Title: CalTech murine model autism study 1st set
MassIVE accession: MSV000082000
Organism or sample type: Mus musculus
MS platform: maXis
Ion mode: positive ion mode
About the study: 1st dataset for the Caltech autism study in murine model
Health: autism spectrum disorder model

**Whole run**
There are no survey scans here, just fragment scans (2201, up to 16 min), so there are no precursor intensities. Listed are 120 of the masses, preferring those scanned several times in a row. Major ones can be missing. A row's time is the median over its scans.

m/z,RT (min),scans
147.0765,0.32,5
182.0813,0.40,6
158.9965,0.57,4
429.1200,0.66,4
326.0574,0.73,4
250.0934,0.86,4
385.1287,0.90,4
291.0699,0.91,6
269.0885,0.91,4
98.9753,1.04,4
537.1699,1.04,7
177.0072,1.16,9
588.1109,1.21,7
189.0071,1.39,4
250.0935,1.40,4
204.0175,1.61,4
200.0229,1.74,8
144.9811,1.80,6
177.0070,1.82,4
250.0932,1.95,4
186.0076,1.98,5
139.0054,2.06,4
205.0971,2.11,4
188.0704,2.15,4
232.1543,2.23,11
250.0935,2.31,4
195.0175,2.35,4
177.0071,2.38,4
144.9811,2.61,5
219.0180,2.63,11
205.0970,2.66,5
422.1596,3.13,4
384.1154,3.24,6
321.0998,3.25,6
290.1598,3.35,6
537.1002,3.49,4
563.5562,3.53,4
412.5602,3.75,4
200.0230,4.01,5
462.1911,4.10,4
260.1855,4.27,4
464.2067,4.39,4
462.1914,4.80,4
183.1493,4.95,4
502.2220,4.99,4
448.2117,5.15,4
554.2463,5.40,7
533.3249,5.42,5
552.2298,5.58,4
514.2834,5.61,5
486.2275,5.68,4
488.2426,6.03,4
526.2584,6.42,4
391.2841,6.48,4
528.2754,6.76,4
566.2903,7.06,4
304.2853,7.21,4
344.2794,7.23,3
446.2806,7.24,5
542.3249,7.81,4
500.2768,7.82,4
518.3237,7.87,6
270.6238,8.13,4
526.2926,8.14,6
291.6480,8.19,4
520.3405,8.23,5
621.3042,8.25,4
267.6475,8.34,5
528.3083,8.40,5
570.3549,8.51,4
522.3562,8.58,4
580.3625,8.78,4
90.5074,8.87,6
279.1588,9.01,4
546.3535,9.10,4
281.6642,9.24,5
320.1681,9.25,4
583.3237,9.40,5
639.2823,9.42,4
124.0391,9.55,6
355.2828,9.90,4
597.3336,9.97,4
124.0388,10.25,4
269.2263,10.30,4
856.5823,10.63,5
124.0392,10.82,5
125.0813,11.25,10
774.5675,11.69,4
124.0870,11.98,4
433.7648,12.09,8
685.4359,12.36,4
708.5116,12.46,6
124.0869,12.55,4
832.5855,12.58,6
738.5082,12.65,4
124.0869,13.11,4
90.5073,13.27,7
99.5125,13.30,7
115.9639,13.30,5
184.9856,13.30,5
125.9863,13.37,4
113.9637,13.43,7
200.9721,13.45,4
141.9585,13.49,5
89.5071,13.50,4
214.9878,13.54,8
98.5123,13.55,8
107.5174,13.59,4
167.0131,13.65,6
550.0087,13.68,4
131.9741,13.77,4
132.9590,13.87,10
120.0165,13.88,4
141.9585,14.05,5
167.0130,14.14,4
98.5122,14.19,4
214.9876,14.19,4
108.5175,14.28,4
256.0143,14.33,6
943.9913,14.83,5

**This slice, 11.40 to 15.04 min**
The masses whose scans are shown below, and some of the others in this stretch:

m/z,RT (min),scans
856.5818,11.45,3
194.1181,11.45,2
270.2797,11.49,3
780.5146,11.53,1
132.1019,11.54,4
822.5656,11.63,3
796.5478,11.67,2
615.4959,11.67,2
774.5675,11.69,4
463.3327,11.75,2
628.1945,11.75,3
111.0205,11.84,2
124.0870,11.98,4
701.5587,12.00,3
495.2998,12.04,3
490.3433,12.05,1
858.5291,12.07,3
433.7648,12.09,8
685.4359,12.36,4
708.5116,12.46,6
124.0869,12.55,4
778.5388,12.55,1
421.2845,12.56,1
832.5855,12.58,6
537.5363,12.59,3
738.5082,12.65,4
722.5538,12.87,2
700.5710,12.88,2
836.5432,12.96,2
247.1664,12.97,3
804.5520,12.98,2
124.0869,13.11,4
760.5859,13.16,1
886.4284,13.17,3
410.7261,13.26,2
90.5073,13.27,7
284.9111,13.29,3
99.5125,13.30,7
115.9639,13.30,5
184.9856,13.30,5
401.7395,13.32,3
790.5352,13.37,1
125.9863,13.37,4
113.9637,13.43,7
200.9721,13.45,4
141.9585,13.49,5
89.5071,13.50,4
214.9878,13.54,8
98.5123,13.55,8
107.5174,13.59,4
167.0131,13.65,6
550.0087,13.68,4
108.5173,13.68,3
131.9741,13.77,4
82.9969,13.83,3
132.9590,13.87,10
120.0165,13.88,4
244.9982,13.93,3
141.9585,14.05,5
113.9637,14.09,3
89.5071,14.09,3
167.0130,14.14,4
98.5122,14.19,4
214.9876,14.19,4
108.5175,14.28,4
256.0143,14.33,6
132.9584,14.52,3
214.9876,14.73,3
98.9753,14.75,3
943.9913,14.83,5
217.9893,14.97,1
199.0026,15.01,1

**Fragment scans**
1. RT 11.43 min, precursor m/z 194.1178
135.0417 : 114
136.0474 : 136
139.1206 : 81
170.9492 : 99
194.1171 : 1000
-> Tentative composition C11H16NO2+.

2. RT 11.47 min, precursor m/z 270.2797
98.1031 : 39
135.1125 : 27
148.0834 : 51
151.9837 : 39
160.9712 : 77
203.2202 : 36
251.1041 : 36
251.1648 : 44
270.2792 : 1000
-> Tentative composition C17H36NO+. This scan alone may not settle the call.

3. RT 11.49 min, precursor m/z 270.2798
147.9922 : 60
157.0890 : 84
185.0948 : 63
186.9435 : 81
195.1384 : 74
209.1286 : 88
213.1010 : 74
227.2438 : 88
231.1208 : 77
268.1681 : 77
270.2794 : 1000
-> Tentative composition C17H36NO+. This scan alone may not settle the call.

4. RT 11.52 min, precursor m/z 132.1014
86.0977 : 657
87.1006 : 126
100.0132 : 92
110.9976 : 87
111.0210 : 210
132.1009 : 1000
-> The ion is C6H14NO2+. This scan alone may not settle the call.

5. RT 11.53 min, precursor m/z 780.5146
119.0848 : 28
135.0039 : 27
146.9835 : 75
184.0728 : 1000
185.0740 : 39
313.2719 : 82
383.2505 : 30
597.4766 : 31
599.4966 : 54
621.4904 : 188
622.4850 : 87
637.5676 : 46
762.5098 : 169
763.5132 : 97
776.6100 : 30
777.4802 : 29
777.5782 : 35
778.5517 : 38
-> Tentative composition C43H75NO9P+. Confidence 0.76.
Peaks: m/z 146.9835 C4H4O4P+; m/z 184.0728 C5H15NO4P+; m/z 313.2719 C19H37O3+; m/z 762.5098 C43H73NO8P+ loss of H2O

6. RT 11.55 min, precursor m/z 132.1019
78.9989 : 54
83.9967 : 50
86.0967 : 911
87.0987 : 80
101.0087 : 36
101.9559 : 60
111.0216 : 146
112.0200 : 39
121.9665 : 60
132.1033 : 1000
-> Losses from the precursor: CH2O2 to 86.0967. Formula candidates: C6H14NO2+ 0.29. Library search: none.

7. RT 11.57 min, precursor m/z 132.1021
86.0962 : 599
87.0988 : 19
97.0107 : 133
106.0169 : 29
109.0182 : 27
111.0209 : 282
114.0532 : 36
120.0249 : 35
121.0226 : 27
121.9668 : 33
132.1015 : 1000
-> Tentatively Leucine, CC(C)CC(N)C(=O)O or a related isomer (C6H13NO2, [M+H]+). This scan alone may not settle the call. Confidence 0.57.
Peaks: m/z 86.0962 C5H12N+ loss of CH2O2; m/z 132.1015 C6H14NO2+ precursor

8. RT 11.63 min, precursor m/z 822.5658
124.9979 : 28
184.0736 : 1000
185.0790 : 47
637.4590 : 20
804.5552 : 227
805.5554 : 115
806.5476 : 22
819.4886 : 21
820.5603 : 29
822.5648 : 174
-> Likely the lipid PC 38:6;O (C46H80NO9P, [M+H]+). Confidence 0.88.
Peaks: m/z 184.0736 C5H15NO4P+; m/z 804.5552 C46H79NO8P+ loss of H2O; m/z 805.5554 C46H80NO8P+•; m/z 822.5648 C46H81NO9P+ precursor

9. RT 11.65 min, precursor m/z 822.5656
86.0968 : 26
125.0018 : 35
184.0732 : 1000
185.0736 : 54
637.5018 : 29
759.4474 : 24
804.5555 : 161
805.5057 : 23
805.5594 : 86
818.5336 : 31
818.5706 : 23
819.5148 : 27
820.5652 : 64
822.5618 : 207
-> Likely the lipid PC 38:6;O (C46H80NO9P, [M+H]+). Confidence 0.86.
Peaks: m/z 184.0732 C5H15NO4P+; m/z 804.5555 C46H79NO8P+ loss of H2O; m/z 822.5618 C46H81NO9P+ precursor

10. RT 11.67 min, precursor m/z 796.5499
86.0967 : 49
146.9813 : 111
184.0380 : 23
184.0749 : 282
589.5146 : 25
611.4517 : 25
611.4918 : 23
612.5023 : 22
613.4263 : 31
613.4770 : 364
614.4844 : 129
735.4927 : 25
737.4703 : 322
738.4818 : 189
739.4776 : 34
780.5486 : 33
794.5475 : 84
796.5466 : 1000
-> Tentatively the lipid PC 34:2;O (C42H80NO9P, [M+Na]+). Confidence 0.60.
Peaks: m/z 86.0967 C5H12N+; m/z 146.9813 C2H5NaO4P+; m/z 184.0380 C11H6NO2+; m/z 184.0749 C12H10NO+; m/z 735.4927 C40H73NaO8P+ loss of C2H7NO; m/z 737.4703 C39H71NaO9P+ loss of C3H9N; m/z 738.4818 C39H72NaO9P+•; m/z 796.5466 C42H80NNaO9P+ precursor

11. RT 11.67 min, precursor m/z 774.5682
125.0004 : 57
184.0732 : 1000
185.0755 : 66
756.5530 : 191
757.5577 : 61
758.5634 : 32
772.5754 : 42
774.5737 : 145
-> Appears at about the same time as scan 10, and the two masses fit one molecule, C42H80NO9P, as [M+Na]+ there and [M+H]+ here. So this ion is probably C42H81NO9P+.
Peaks: m/z 125.0004 C2H6O4P+; m/z 184.0732 C5H15NO4P+; m/z 756.5530 C42H79NO8P+ loss of H2O

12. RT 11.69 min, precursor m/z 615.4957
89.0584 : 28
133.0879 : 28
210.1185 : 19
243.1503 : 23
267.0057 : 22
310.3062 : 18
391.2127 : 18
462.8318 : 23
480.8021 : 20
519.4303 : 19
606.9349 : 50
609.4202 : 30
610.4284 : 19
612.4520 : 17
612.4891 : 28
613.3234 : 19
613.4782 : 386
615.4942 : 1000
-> Tentative composition C37H68NaO5+. This spectrum alone may not be enough to confirm it.

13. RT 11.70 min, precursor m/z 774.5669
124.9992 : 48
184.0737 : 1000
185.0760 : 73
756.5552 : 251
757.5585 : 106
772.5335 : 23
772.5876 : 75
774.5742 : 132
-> Appears at about the same time as scan 10, and the two masses fit one molecule, C42H80NO9P, as [M+Na]+ there and [M+H]+ here. The ion is then C42H81NO9P+.
Peaks: m/z 124.9992 C2H6O4P+; m/z 756.5552 C42H79NO8P+ loss of H2O

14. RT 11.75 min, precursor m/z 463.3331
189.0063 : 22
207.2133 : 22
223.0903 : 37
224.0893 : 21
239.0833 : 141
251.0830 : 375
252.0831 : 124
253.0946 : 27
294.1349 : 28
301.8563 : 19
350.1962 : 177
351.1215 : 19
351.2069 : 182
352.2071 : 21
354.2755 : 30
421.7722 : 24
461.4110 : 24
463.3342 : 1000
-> Tentatively 1,4-bis(octylamino)anthracene-9,10-dione, CCCCCCCCNc1ccc(NCCCCCCCC)c2c1C(=O)c1ccccc1C2=O or a related isomer (C30H42N2O2, [M+H]+). Confidence 0.52. Likely class: Anthracenes.
Peaks: m/z 239.0833 C19H11+; m/z 251.0830 C20H11+; m/z 253.0946 C15H13N2O2+; m/z 350.1962 C22H26N2O2+•; m/z 351.2069 C22H27N2O2+; m/z 354.2755 C24H36NO+; m/z 463.3342 C30H43N2O2+ precursor

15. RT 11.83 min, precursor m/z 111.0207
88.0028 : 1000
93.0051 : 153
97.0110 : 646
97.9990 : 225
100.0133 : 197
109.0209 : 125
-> Tentative composition C2H8O3P+. This scan alone may not settle the call. Much of the strong signal is not assigned to this ion.

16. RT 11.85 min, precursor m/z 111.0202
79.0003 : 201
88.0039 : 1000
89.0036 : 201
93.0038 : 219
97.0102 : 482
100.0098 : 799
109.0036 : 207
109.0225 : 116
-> Tentative composition C2H8O3P+. This scan alone may not settle the call. Much of the strong signal is not assigned to this ion.

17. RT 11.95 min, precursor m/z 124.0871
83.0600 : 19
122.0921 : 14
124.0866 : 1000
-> Tentative composition C6H10N3+. This scan alone may not settle the call. Confidence 0.89.
Peaks: m/z 83.0600 C4H7N2+ loss of C2H3N; m/z 124.0866 C6H10N3+ precursor

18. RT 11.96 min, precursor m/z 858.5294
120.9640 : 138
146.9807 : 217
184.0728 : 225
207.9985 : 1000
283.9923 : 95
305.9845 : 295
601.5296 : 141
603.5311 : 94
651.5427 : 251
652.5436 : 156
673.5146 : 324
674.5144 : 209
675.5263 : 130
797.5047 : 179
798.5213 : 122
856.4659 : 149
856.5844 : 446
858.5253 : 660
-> Likely the lipid PS 40:6 (C46H78NO10P, [M+Na]+). Another ion of the same compound would help confirm this. Confidence 0.72.
Peaks: m/z 146.9807 C2H5NaO4P+; m/z 797.5047 C45H75NaO8P+ loss of CH3NO2; m/z 858.5253 C46H78NNaO10P+ precursor

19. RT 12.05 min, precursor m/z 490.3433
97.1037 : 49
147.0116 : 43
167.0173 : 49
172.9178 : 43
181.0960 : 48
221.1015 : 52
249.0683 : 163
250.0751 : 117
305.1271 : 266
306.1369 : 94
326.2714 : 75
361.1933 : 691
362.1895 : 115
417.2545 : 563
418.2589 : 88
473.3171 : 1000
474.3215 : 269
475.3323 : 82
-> Tentative composition C29H49NO3P+. Confidence 0.78.
Peaks: m/z 305.1271 C17H22O3P+; m/z 361.1933 C21H30O3P+; m/z 417.2545 C25H38O3P+ loss of C4H11N; m/z 473.3171 C29H46O3P+ loss of NH3

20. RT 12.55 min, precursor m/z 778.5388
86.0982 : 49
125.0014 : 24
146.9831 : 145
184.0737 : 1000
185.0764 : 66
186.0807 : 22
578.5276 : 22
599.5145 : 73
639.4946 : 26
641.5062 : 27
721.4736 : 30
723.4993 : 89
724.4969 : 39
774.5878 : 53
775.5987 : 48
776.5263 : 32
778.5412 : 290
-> Ion C44H77NO8P+, likely [M+H]+ of C44H76NO8P; structure open. Confidence 0.92.
Peaks: m/z 146.9831 C4H4O4P+; m/z 778.5412 C44H77NO8P+ precursor

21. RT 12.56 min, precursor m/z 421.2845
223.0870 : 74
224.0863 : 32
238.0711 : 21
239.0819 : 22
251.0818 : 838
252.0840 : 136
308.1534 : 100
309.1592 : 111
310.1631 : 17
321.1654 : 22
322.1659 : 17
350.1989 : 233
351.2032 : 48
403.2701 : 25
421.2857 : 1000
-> Ion C27H37N2O2+, likely [M+H]+ of C27H36N2O2; structure open. Confidence 0.97.
Candidates for C27H36N2O2 [M+H]+, with the chance of each: 0.10 1-(2-ethylhexylamino)-4-(pentylamino)anthracene-9,10-dione, CCCCCNc1ccc(NCC(CC)CCCC)c2c1C(=O)c1ccccc1C2=O; 0.09 CCCCCCCCNc1ccc(NCCCCC)c2c1C(=O)c1ccccc1C2=O (in silico); 0.09 CCCCC(CC)CNc1ccc(NCCC(C)C)c2c1C(=O)c1ccccc1C2=O; 0.72 other
Peaks: m/z 223.0870 C14H11N2O+; m/z 251.0818 C15H11N2O2+; m/z 309.1592 C19H21N2O2+; m/z 350.1989 C22H26N2O2+•; m/z 421.2857 C27H37N2O2+ precursor

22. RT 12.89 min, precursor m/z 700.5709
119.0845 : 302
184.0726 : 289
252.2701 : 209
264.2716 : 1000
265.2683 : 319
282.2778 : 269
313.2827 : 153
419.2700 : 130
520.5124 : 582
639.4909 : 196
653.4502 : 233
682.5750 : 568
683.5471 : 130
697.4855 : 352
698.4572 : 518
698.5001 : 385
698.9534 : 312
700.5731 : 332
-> The ion is C40H78NO8+. Much of the strong signal is not assigned to this ion.

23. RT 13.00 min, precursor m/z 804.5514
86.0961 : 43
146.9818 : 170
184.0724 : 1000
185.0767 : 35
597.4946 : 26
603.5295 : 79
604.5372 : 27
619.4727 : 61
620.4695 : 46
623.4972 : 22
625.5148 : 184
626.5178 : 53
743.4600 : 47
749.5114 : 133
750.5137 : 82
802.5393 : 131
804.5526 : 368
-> Tentatively the lipid PC 38:7 (C46H78NO8P, [M+H]+). This scan alone may not settle the call. Confidence 0.66.
Peaks: m/z 86.0961 C5H12N+; m/z 184.0724 C5H15NO4P+; m/z 603.5295 C39H71O4+; m/z 749.5114 C43H74O8P+ loss of C3H5N; m/z 750.5137 C46H73NO5P+ loss of 3 H2O; m/z 804.5526 C46H79NO8P+ precursor

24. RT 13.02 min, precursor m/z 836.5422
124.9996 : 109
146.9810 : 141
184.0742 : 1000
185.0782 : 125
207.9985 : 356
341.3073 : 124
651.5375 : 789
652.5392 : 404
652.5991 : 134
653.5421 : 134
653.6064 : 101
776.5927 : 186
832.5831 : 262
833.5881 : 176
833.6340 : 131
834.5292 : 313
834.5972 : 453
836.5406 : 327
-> Ion C46H79NO10P+, likely [M+H]+ of C46H78NO10P; structure open.

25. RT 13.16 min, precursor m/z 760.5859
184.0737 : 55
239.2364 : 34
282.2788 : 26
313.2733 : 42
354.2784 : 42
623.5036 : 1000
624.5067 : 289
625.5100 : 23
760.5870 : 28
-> The ion is C42H83NO8P+. Confidence 0.99.
Peaks: m/z 313.2733 C19H37O3+; m/z 354.2784 C24H36NO+; m/z 623.5036 C41H67O4+; m/z 760.5870 C42H83NO8P+ precursor

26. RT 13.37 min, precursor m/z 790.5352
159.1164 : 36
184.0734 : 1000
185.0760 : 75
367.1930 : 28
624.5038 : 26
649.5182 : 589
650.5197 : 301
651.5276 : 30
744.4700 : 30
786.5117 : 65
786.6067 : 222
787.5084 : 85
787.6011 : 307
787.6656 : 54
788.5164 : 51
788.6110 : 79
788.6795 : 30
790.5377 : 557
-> The ion is C45H77NO8P+. Confidence 1.00. Likely class: Glycerophospholipids.
Peaks: m/z 184.0734 C5H15NO4P+; m/z 649.5182 C43H69O4+; m/z 790.5377 C45H77NO8P+ precursor

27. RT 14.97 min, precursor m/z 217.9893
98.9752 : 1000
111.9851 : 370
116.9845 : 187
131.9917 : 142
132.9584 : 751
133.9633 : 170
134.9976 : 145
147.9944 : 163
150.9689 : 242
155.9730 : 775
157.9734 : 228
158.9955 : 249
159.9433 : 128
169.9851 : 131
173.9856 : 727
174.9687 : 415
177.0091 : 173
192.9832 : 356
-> Reads as inorganic or metal-containing ion. Confidence 0.80.

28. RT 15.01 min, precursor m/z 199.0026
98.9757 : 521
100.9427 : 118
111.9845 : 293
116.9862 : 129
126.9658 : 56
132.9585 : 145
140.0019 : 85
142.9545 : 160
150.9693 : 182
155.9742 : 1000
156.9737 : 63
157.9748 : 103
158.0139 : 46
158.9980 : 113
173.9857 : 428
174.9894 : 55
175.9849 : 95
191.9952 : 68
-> Reads as inorganic or metal-containing ion. Confidence 0.80.

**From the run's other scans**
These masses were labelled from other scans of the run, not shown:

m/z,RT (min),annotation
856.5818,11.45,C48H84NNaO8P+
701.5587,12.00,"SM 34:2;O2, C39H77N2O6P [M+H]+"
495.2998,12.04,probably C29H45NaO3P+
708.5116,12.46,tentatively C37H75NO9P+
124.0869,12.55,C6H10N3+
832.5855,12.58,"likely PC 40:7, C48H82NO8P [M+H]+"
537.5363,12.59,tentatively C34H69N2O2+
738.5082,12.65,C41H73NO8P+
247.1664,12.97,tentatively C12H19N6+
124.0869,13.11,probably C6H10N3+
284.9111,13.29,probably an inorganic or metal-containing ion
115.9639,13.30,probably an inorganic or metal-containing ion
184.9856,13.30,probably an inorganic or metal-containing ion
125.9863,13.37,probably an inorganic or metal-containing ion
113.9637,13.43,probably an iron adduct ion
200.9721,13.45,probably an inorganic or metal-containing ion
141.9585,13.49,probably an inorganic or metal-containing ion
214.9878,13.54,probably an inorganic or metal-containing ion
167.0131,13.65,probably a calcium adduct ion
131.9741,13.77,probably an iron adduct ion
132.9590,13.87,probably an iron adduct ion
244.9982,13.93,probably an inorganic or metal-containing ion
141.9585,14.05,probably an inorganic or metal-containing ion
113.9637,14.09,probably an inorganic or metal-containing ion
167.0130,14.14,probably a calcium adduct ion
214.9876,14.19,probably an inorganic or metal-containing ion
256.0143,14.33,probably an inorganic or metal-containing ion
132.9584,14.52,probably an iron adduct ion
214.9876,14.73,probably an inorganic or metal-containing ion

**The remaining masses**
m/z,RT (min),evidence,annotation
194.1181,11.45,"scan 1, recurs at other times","tentatively C11H16NO2+ (perhaps background, or a peak's tail)"
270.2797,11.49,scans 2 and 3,tentatively C17H36NO+
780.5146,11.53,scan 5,tentatively C43H75NO9P+
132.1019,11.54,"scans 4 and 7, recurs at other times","tentatively Leucine or an isomer, C6H13NO2 [M+H]+ (perhaps background, or a peak's tail)"
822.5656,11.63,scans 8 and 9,"likely PC 38:6;O, C46H80NO9P [M+H]+"
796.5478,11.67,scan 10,"tentatively PC 34:2;O, C42H80NO9P [M+Na]+"
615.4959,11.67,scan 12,tentatively C37H68NaO5+
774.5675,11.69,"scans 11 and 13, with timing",probably [M+H]+ of the molecule that gives 796.5478 (tentatively PC 34:2;O)
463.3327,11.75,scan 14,"tentatively 1,4-bis(octylamino)anthracene-9,10-dione or an isomer, C30H42N2O2 [M+H]+, usually a lab contaminant"
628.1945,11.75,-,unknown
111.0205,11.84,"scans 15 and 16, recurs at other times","tentatively C2H8O3P+ (the spectrum may be mixed) (perhaps background, or a peak's tail)"
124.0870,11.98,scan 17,tentatively C6H10N3+
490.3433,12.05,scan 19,tentatively C29H49NO3P+
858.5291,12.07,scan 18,"likely PS 40:6, C46H78NO10P [M+Na]+"
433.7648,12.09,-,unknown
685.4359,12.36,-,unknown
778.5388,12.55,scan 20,probably C44H76NO8P [M+H]+
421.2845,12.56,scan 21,probably C27H36N2O2 [M+H]+
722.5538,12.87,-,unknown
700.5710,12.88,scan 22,probably C40H78NO8+ (the spectrum may be mixed)
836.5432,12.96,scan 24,probably C46H78NO10P [M+H]+
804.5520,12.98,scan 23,"tentatively PC 38:7, C46H78NO8P [M+H]+"
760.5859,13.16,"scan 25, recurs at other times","C42H83NO8P+ (perhaps background, or a peak's tail)"
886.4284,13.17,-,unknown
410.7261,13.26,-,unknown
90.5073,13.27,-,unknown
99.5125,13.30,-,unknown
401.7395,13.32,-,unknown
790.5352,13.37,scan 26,C45H77NO8P+
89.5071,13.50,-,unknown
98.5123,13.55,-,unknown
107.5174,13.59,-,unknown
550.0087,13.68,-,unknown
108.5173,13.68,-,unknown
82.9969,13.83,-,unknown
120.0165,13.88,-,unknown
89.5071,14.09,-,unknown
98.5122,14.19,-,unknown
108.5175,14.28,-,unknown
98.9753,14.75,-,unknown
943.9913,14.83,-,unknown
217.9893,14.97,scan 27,probably an inorganic or metal-containing ion
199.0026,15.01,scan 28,probably an inorganic or metal-containing ion

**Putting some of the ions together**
- At 11.67 min, 2 masses probably come from one molecule, tentatively PC 34:2;O (C42H80NO9P): 796.5478 [M+Na]+ and 774.5675 [M+H]+.